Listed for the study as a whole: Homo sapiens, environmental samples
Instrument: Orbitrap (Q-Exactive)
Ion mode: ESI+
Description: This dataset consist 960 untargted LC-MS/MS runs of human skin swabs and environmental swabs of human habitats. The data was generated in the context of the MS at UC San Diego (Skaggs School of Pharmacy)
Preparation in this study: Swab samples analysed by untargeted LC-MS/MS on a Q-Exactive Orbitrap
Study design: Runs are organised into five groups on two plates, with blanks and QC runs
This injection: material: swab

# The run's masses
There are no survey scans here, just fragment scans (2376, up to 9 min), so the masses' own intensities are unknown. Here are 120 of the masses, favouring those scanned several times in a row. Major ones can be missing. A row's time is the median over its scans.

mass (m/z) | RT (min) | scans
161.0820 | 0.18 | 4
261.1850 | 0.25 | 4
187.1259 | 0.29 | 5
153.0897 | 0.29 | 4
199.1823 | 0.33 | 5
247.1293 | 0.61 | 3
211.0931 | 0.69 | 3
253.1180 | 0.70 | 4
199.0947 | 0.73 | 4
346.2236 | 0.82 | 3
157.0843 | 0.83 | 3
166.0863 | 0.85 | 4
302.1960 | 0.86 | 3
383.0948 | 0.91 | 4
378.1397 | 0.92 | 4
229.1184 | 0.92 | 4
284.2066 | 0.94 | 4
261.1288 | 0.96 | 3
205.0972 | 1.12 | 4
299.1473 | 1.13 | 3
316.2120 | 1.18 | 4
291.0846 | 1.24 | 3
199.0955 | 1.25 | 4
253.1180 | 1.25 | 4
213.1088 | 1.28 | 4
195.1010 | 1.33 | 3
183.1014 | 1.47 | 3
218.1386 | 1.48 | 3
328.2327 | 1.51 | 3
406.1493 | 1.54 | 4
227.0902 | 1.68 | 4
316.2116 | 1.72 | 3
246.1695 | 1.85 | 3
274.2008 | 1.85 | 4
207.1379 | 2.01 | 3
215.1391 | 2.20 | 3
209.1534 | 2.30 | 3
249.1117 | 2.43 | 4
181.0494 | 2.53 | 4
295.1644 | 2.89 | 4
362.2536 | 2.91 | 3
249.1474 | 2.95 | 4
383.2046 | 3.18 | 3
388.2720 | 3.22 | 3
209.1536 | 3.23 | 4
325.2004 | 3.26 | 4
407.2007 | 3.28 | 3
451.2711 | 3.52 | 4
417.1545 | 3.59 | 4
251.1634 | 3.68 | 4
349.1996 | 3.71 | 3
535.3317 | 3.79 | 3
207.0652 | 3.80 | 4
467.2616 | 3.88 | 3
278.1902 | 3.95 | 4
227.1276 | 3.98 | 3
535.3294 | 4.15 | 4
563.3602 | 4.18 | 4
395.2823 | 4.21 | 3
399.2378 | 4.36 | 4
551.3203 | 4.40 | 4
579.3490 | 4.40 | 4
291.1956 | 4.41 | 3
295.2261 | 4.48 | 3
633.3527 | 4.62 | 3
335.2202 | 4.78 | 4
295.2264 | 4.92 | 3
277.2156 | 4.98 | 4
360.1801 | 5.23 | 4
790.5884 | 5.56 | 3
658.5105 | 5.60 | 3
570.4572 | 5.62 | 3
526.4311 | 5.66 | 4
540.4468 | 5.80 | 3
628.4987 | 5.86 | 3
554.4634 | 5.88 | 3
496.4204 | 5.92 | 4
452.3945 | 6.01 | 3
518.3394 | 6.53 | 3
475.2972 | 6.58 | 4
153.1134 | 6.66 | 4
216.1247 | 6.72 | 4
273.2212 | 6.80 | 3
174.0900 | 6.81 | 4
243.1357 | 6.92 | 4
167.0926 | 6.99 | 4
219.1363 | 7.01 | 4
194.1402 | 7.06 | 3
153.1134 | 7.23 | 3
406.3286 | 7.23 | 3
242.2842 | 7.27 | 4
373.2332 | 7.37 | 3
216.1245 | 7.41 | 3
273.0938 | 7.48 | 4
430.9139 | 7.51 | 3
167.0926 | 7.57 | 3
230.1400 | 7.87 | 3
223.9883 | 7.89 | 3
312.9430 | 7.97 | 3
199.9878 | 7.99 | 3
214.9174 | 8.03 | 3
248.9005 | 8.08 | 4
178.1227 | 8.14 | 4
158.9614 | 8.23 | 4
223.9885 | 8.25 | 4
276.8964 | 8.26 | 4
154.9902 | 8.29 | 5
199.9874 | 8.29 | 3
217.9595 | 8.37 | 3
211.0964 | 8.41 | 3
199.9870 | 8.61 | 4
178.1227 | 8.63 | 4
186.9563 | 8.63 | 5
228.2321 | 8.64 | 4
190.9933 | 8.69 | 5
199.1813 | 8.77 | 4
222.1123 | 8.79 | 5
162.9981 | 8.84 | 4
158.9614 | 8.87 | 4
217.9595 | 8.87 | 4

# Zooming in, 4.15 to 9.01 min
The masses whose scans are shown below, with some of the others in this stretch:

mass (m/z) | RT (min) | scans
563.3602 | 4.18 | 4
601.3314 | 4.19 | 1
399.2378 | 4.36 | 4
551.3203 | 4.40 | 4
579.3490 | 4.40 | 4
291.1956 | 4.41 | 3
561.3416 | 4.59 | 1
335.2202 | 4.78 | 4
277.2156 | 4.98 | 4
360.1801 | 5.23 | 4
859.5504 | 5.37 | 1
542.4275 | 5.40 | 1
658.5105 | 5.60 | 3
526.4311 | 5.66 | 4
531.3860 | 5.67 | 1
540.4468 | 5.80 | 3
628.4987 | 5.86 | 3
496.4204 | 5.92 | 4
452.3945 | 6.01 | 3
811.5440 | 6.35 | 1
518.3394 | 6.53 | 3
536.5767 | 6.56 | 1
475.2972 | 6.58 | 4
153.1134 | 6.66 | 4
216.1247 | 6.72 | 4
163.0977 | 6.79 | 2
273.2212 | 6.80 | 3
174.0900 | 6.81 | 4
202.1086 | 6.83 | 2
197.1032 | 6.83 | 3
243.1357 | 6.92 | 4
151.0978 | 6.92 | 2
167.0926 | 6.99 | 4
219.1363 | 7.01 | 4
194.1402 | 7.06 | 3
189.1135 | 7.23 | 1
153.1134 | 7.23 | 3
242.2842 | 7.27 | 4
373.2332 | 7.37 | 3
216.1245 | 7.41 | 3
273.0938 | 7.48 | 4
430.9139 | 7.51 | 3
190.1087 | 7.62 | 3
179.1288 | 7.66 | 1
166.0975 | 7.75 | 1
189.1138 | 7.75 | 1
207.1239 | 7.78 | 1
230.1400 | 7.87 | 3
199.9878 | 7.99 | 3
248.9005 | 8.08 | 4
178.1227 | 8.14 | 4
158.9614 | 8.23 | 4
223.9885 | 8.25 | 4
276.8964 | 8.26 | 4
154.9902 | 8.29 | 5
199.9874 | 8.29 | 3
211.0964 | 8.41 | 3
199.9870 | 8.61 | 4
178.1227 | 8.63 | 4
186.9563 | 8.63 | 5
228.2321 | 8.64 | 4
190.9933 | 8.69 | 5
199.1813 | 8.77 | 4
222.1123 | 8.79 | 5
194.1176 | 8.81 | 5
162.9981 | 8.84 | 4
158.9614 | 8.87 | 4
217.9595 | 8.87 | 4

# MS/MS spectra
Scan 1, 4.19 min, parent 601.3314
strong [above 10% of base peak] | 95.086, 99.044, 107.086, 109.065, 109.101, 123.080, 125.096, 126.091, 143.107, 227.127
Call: Ion formula probably C32H50NaO9+. This ion alone may not settle the call.
Assigned peaks:
95.086 C7H11+
99.044 C5H7O2+
107.086 C8H11+
109.065 C7H9O+
109.101 C8H13+
143.107 C8H15O2+
227.127 C12H19O4+

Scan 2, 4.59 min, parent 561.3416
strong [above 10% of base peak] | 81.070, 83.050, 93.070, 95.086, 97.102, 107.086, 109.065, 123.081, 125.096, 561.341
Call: Level 4: C32H49O8+.
Assigned peaks:
81.070 C6H9+
83.050 C5H7O+
93.070 C7H9+
95.086 C7H11+
97.102 C7H13+
107.086 C8H11+
109.065 C7H9O+
561.341 C32H49O8+ (precursor)

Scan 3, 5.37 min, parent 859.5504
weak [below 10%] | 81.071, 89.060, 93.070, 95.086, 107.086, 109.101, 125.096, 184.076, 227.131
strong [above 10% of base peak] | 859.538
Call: Low-mass fragments fit 109.101 C8H13+, 107.086 C8H11+, 95.086 C7H11+, 93.070 C7H9+, 89.060 C4H9O2+. Possible markers: 89.060 (polyethylene glycol unit). Formula: undetermined. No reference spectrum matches.

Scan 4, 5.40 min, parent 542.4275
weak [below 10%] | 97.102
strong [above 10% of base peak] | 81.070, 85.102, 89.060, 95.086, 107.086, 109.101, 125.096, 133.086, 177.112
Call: Ion C27H60NO9+, likely [M+NH4]+ of C27H56O9; structure open. Likely class: Organooxygen compounds.
Assigned peaks:
81.070 C6H9+
85.102 C6H13+
89.060 C4H9O2+
95.086 C7H11+
97.102 C7H13+
107.086 C8H11+
109.101 C8H13+
133.086 C6H13O3+
177.112 C8H17O4+
Possible structures for C27H56O9 [M+NH4]+ (probability):
CCCCCCCCCCCOCCOCCOCCOCCOCCOCCOCCOCCO, p=52%
not listed, p=48%

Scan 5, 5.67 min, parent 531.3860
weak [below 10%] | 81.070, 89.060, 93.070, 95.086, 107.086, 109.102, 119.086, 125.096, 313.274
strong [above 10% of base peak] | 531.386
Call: Ion C27H56NaO8+, likely [M+Na]+ of C27H56O8; structure open. Likely class: Organooxygen compounds. This ion alone may not settle the call.
Assigned peaks:
81.070 C6H9+
93.070 C7H9+
95.086 C7H11+
107.086 C8H11+
109.102 C8H13+
119.086 C9H11+
313.274 C19H37O3+
531.386 C27H56NaO8+ (precursor)

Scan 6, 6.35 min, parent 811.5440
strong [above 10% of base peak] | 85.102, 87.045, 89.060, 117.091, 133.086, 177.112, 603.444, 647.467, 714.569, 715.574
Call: Low-mass fragments fit 133.086 C6H13O3+, 117.091 C6H13O2+, 89.060 C4H9O2+, 87.045 C4H7O2+. Possible markers: 133.086 (polyethylene glycol unit), 89.060 (polyethylene glycol unit). Formula: undetermined. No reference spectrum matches.

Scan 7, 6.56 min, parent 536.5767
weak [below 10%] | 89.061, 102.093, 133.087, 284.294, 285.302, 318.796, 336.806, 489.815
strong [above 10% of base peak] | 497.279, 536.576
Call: Ion formula probably C36H74NO+.

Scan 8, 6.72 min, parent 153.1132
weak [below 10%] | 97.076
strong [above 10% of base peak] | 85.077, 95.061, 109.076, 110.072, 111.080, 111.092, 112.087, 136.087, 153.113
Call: The ion is C7H13N4+.
Assigned peaks:
85.077 C4H9N2+ (loss of C3H4N2)
95.061 C5H7N2+ (loss of C2H6N2)
97.076 C5H9N2+ (loss of C2H4N2)
109.076 C6H9N2+ (loss of CH4N2)
110.072 C5H8N3+ (loss of C2H5N)
111.092 C6H11N2+ (loss of CH2N2)
112.087 C5H10N3+ (loss of C2H3N)
136.087 C7H10N3+ (loss of NH3)
153.113 C7H13N4+ (precursor)

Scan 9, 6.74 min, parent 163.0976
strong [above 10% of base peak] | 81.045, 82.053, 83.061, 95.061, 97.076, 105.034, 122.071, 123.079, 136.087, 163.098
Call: The ion is C8H11N4+.
Assigned peaks:
81.045 C4H5N2+ (loss of C4H6N2)
83.061 C4H7N2+ (loss of C4H4N2)
95.061 C5H7N2+ (loss of C3H4N2)
97.076 C5H9N2+ (loss of C3H2N2)
122.071 C6H8N3+ (loss of C2H3N)
136.087 C7H10N3+ (loss of HCN)
163.098 C8H11N4+ (precursor)

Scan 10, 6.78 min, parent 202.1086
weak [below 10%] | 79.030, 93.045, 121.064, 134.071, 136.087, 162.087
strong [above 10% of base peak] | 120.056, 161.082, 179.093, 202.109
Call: The ion is C10H12N5+.
Assigned peaks:
79.030 C4H3N2+
93.045 C5H5N2+
120.056 C6H6N3+ (loss of C4H6N2)
134.071 C7H8N3+ (loss of C3H4N2)
136.087 C7H10N3+ (loss of C3H2N2)
161.082 C8H9N4+ (loss of C2H3N)
202.109 C10H12N5+ (precursor)

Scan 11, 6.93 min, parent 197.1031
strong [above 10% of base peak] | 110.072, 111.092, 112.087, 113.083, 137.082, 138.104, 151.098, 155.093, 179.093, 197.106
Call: Ion C8H13N4O2+, likely [M+H]+ of C8H12N4O2; structure open.
Assigned peaks:
110.072 C5H8N3+ (loss of C3H5NO2)
111.092 C6H11N2+ (loss of C2H2N2O2)
112.087 C5H10N3+ (loss of C3H3NO2)
113.083 C4H9N4+ (loss of C4H4O2)
137.082 C6H9N4+ (loss of C2H4O2)
151.098 C7H11N4+ (loss of CH2O2)
155.093 C6H11N4O+ (loss of C2H2O)
179.093 C8H11N4O+ (loss of H2O)
Possible structures for C8H12N4O2 [M+H]+ (probability):
2-acetamido-3-(1H-imidazol-5-yl)propanamide, CC(=O)NC(Cc1cnc[nH]1)C(N)=O, p=9%
N-acetyl-2-amino-3-(1H-imidazol-5-yl)propanamide, CC(=O)NC(=O)C(N)Cc1cnc[nH]1, p=6%
CC(=N)NC(Cc1cnc[nH]1)C(=O)O (in silico), p=3%
not listed, p=82%

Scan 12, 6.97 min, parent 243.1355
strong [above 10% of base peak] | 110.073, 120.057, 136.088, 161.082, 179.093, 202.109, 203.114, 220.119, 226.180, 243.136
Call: The ion is C12H15N6+. This ion alone may not settle the call.
Assigned peaks:
161.082 C8H9N4+ (loss of C4H6N2)
202.109 C10H12N5+ (loss of C2H3N)
243.136 C12H15N6+ (precursor)

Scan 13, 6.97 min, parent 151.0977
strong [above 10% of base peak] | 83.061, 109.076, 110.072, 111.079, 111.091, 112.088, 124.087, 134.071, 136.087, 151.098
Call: The ion is C7H11N4+. May be an in-source fragment.
Assigned peaks:
83.061 C4H7N2+ (loss of C3H4N2)
109.076 C6H9N2+ (loss of CH2N2)
110.072 C5H8N3+ (loss of C2H3N)
111.091 C6H11N2+ (loss of CN2)
112.088 C5H10N3+ (loss of C2HN)
124.087 C6H10N3+ (loss of HCN)
134.071 C7H8N3+ (loss of NH3)
151.098 C7H11N4+ (precursor)

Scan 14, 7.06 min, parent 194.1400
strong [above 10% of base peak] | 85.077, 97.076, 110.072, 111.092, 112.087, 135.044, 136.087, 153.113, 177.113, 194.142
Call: The ion is C9H16N5+.
Assigned peaks:
85.077 C4H9N2+
97.076 C5H9N2+ (loss of C4H7N3)
110.072 C5H8N3+ (loss of C4H8N2)
111.092 C6H11N2+ (loss of C3H5N3)
112.087 C5H10N3+ (loss of C4H6N2)
136.087 C7H10N3+ (loss of C2H6N2)
153.113 C7H13N4+ (loss of C2H3N)
194.142 C9H16N5+ (precursor)

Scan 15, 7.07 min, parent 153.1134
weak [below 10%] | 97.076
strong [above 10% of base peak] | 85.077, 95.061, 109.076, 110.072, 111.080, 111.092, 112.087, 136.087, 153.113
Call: The ion is C7H13N4+.
Assigned peaks:
85.077 C4H9N2+ (loss of C3H4N2)
95.061 C5H7N2+ (loss of C2H6N2)
97.076 C5H9N2+ (loss of C2H4N2)
109.076 C6H9N2+ (loss of CH4N2)
110.072 C5H8N3+ (loss of C2H5N)
111.092 C6H11N2+ (loss of CH2N2)
112.087 C5H10N3+ (loss of C2H3N)
136.087 C7H10N3+ (loss of NH3)
153.113 C7H13N4+ (precursor)

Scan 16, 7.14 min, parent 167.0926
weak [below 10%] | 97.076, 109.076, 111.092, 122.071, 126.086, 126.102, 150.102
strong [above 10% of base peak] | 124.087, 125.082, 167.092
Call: Ion C7H11N4O+, likely [M+H]+ of C7H10N4O; structure open. Likely class: Organonitrogen compounds.
Assigned peaks:
109.076 C6H9N2+ (loss of CH2N2O)
124.087 C6H10N3+ (loss of HNCO)
125.082 C5H9N4+ (loss of C2H2O)
167.092 C7H11N4O+ (precursor)
Possible structures for C7H10N4O [M+H]+ (probability):
CC(=O)Nc1nc(C)nc(C)n1 (in silico), p=6%
CC(=O)Nc1nnc(C)c(C)n1 (in silico), p=5%
N-[6-(methylamino)pyrimidin-4-yl]acetamide, CNc1cc(NC(C)=O)ncn1, p=4%
not listed, p=85%

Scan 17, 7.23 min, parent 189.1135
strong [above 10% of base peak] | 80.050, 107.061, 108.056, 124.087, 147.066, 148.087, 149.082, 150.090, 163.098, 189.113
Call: Ion formula probably C10H13N4+.
Assigned peaks:
80.050 C5H6N+
107.061 C6H7N2+ (loss of C4H6N2)
108.056 C5H6N3+ (loss of C5H7N)
124.087 C6H10N3+ (loss of C4H3N)
147.066 C7H7N4+ (loss of C3H6)
148.087 C8H10N3+ (loss of C2H3N)
149.082 C7H9N4+ (loss of C3H4)
150.090 C7H10N4+•
163.098 C8H11N4+ (loss of C2H2)
189.113 C10H13N4+ (precursor)

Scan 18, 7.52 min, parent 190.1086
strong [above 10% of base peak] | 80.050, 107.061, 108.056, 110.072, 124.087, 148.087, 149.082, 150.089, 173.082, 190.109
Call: The ion is C9H12N5+.
Assigned peaks:
80.050 C5H6N+
107.061 C6H7N2+ (loss of C3H5N3)
108.056 C5H6N3+ (loss of C4H6N2)
110.072 C5H8N3+ (loss of C4H4N2)
124.087 C6H10N3+ (loss of C3H2N2)
148.087 C8H10N3+ (loss of CH2N2)
149.082 C7H9N4+ (loss of C2H3N)
173.082 C9H9N4+ (loss of NH3)
190.109 C9H12N5+ (precursor)

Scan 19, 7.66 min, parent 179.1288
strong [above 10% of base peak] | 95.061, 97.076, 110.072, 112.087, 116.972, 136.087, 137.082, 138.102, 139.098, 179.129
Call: The ion is C9H15N4+.
Assigned peaks:
95.061 C5H7N2+ (loss of C4H8N2)
97.076 C5H9N2+ (loss of C4H6N2)
110.072 C5H8N3+ (loss of C4H7N)
112.087 C5H10N3+ (loss of C4H5N)
136.087 C7H10N3+ (loss of C2H5N)
137.082 C6H9N4+ (loss of C3H6)
138.102 C7H12N3+ (loss of C2H3N)
139.098 C6H11N4+ (loss of C3H4)
179.129 C9H15N4+ (precursor)

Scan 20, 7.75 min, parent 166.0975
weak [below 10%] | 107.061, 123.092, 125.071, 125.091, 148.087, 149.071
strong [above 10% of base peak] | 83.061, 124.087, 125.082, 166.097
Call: The ion is C8H12N3O+.
Assigned peaks:
83.061 C4H7N2+ (loss of C4H5NO)
107.061 C6H7N2+ (loss of C2H5NO)
124.087 C6H10N3+ (loss of C2H2O)
125.071 C6H9N2O+ (loss of C2H3N)
148.087 C8H10N3+ (loss of H2O)
166.097 C8H12N3O+ (precursor)

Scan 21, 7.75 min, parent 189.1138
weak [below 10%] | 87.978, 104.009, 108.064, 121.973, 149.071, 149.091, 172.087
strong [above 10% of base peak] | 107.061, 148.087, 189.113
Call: The ion is C10H13N4+.
Assigned peaks:
107.061 C6H7N2+ (loss of C4H6N2)
148.087 C8H10N3+ (loss of C2H3N)
189.113 C10H13N4+ (precursor)

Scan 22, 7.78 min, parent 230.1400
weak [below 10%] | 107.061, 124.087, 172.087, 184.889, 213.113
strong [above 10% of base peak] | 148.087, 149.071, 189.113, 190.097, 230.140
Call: The ion is C12H16N5+.
Assigned peaks:
107.061 C6H7N2+
124.087 C6H10N3+
148.087 C8H10N3+ (loss of C4H6N2)
172.087 C10H10N3+ (loss of C2H6N2)
189.113 C10H13N4+ (loss of C2H3N)
213.113 C12H13N4+ (loss of NH3)
230.140 C12H16N5+ (precursor)

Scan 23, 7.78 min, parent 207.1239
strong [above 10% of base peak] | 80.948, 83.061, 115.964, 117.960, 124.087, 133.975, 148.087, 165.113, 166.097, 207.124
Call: The ion is C10H15N4O+.
Assigned peaks:
83.061 C4H7N2+
124.087 C6H10N3+ (loss of C4H5NO)
148.087 C8H10N3+ (loss of C2H5NO)
165.113 C8H13N4+ (loss of C2H2O)
166.097 C8H12N3O+ (loss of C2H3N)
207.124 C10H15N4O+ (precursor)

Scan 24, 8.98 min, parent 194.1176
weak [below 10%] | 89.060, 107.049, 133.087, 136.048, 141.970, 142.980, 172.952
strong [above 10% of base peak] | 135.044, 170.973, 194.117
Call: The ion is C11H16NO2+.
Assigned peaks:
107.049 C7H7O+ (loss of C4H9NO)
135.044 C8H7O2+ (loss of C3H9N)
194.117 C11H16NO2+ (precursor)

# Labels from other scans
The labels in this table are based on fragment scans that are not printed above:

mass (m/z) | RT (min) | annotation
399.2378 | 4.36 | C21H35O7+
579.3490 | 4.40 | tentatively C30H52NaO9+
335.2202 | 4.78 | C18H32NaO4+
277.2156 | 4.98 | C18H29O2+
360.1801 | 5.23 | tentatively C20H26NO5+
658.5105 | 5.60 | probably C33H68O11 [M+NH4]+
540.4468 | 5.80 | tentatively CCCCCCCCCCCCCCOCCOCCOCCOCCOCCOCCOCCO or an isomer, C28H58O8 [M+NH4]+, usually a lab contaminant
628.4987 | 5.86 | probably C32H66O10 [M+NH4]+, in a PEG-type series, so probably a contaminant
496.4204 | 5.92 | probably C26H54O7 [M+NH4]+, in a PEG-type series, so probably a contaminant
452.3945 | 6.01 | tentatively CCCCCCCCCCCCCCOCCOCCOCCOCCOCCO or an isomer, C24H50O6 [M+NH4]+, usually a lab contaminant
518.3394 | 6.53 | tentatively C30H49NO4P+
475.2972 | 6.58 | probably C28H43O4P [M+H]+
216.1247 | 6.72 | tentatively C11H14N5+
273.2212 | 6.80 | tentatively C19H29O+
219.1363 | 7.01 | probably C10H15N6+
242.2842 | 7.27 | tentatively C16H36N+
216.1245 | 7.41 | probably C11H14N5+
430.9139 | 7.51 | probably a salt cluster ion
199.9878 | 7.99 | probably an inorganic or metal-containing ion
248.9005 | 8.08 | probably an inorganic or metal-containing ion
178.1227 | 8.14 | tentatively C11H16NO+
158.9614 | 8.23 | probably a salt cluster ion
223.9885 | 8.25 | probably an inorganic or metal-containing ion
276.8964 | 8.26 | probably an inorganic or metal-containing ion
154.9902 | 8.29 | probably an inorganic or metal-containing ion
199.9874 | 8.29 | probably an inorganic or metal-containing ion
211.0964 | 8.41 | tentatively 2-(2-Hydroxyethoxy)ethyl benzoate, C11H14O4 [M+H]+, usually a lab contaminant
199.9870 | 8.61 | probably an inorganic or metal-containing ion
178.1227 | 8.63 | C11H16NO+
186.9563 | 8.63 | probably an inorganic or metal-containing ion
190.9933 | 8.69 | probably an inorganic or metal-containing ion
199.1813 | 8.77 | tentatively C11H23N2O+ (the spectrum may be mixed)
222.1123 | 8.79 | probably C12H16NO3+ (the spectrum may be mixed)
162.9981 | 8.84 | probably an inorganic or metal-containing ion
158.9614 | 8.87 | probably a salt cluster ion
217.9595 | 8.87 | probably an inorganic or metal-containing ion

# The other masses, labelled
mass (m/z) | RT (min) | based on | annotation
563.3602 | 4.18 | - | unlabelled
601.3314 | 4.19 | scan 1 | tentatively C32H50NaO9+
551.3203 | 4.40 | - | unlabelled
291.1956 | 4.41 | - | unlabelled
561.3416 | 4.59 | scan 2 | C32H49O8+
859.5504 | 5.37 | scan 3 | unlabelled
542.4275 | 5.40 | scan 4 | probably C27H56O9 [M+NH4]+
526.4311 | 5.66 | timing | probably [M+NH4]+ of the molecule that gives 531.3860 (C27H56O8)
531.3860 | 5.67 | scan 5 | probably C27H56O8 [M+Na]+
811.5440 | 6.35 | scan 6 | unlabelled
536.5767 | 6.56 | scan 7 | tentatively C36H74NO+
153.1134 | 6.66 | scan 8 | C7H13N4+
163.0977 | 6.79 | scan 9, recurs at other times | C8H11N4+ (perhaps background, or a peak's tail)
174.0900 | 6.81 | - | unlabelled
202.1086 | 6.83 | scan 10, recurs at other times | C10H12N5+ (perhaps background, or a peak's tail)
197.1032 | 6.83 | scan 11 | probably C8H12N4O2 [M+H]+
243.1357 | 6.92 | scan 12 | probably C12H15N6+
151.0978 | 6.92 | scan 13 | C7H11N4+
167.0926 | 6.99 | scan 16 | probably C7H10N4O [M+H]+
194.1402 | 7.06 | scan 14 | C9H16N5+
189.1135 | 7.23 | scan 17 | tentatively C10H13N4+
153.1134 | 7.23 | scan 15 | C7H13N4+
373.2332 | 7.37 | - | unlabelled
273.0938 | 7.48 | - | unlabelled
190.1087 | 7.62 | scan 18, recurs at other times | C9H12N5+ (perhaps background, or a peak's tail)
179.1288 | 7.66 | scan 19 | C9H15N4+
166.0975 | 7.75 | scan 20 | C8H12N3O+
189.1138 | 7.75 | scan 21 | C10H13N4+
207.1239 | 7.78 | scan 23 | C10H15N4O+
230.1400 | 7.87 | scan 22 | C12H16N5+
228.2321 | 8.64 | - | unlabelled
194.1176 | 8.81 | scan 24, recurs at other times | C11H16NO2+ (perhaps background, or a peak's tail)

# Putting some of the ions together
- At 5.67 min, 2 masses probably come from one molecule, C27H56O8: 531.3860 [M+Na]+ and 526.4311 [M+NH4]+.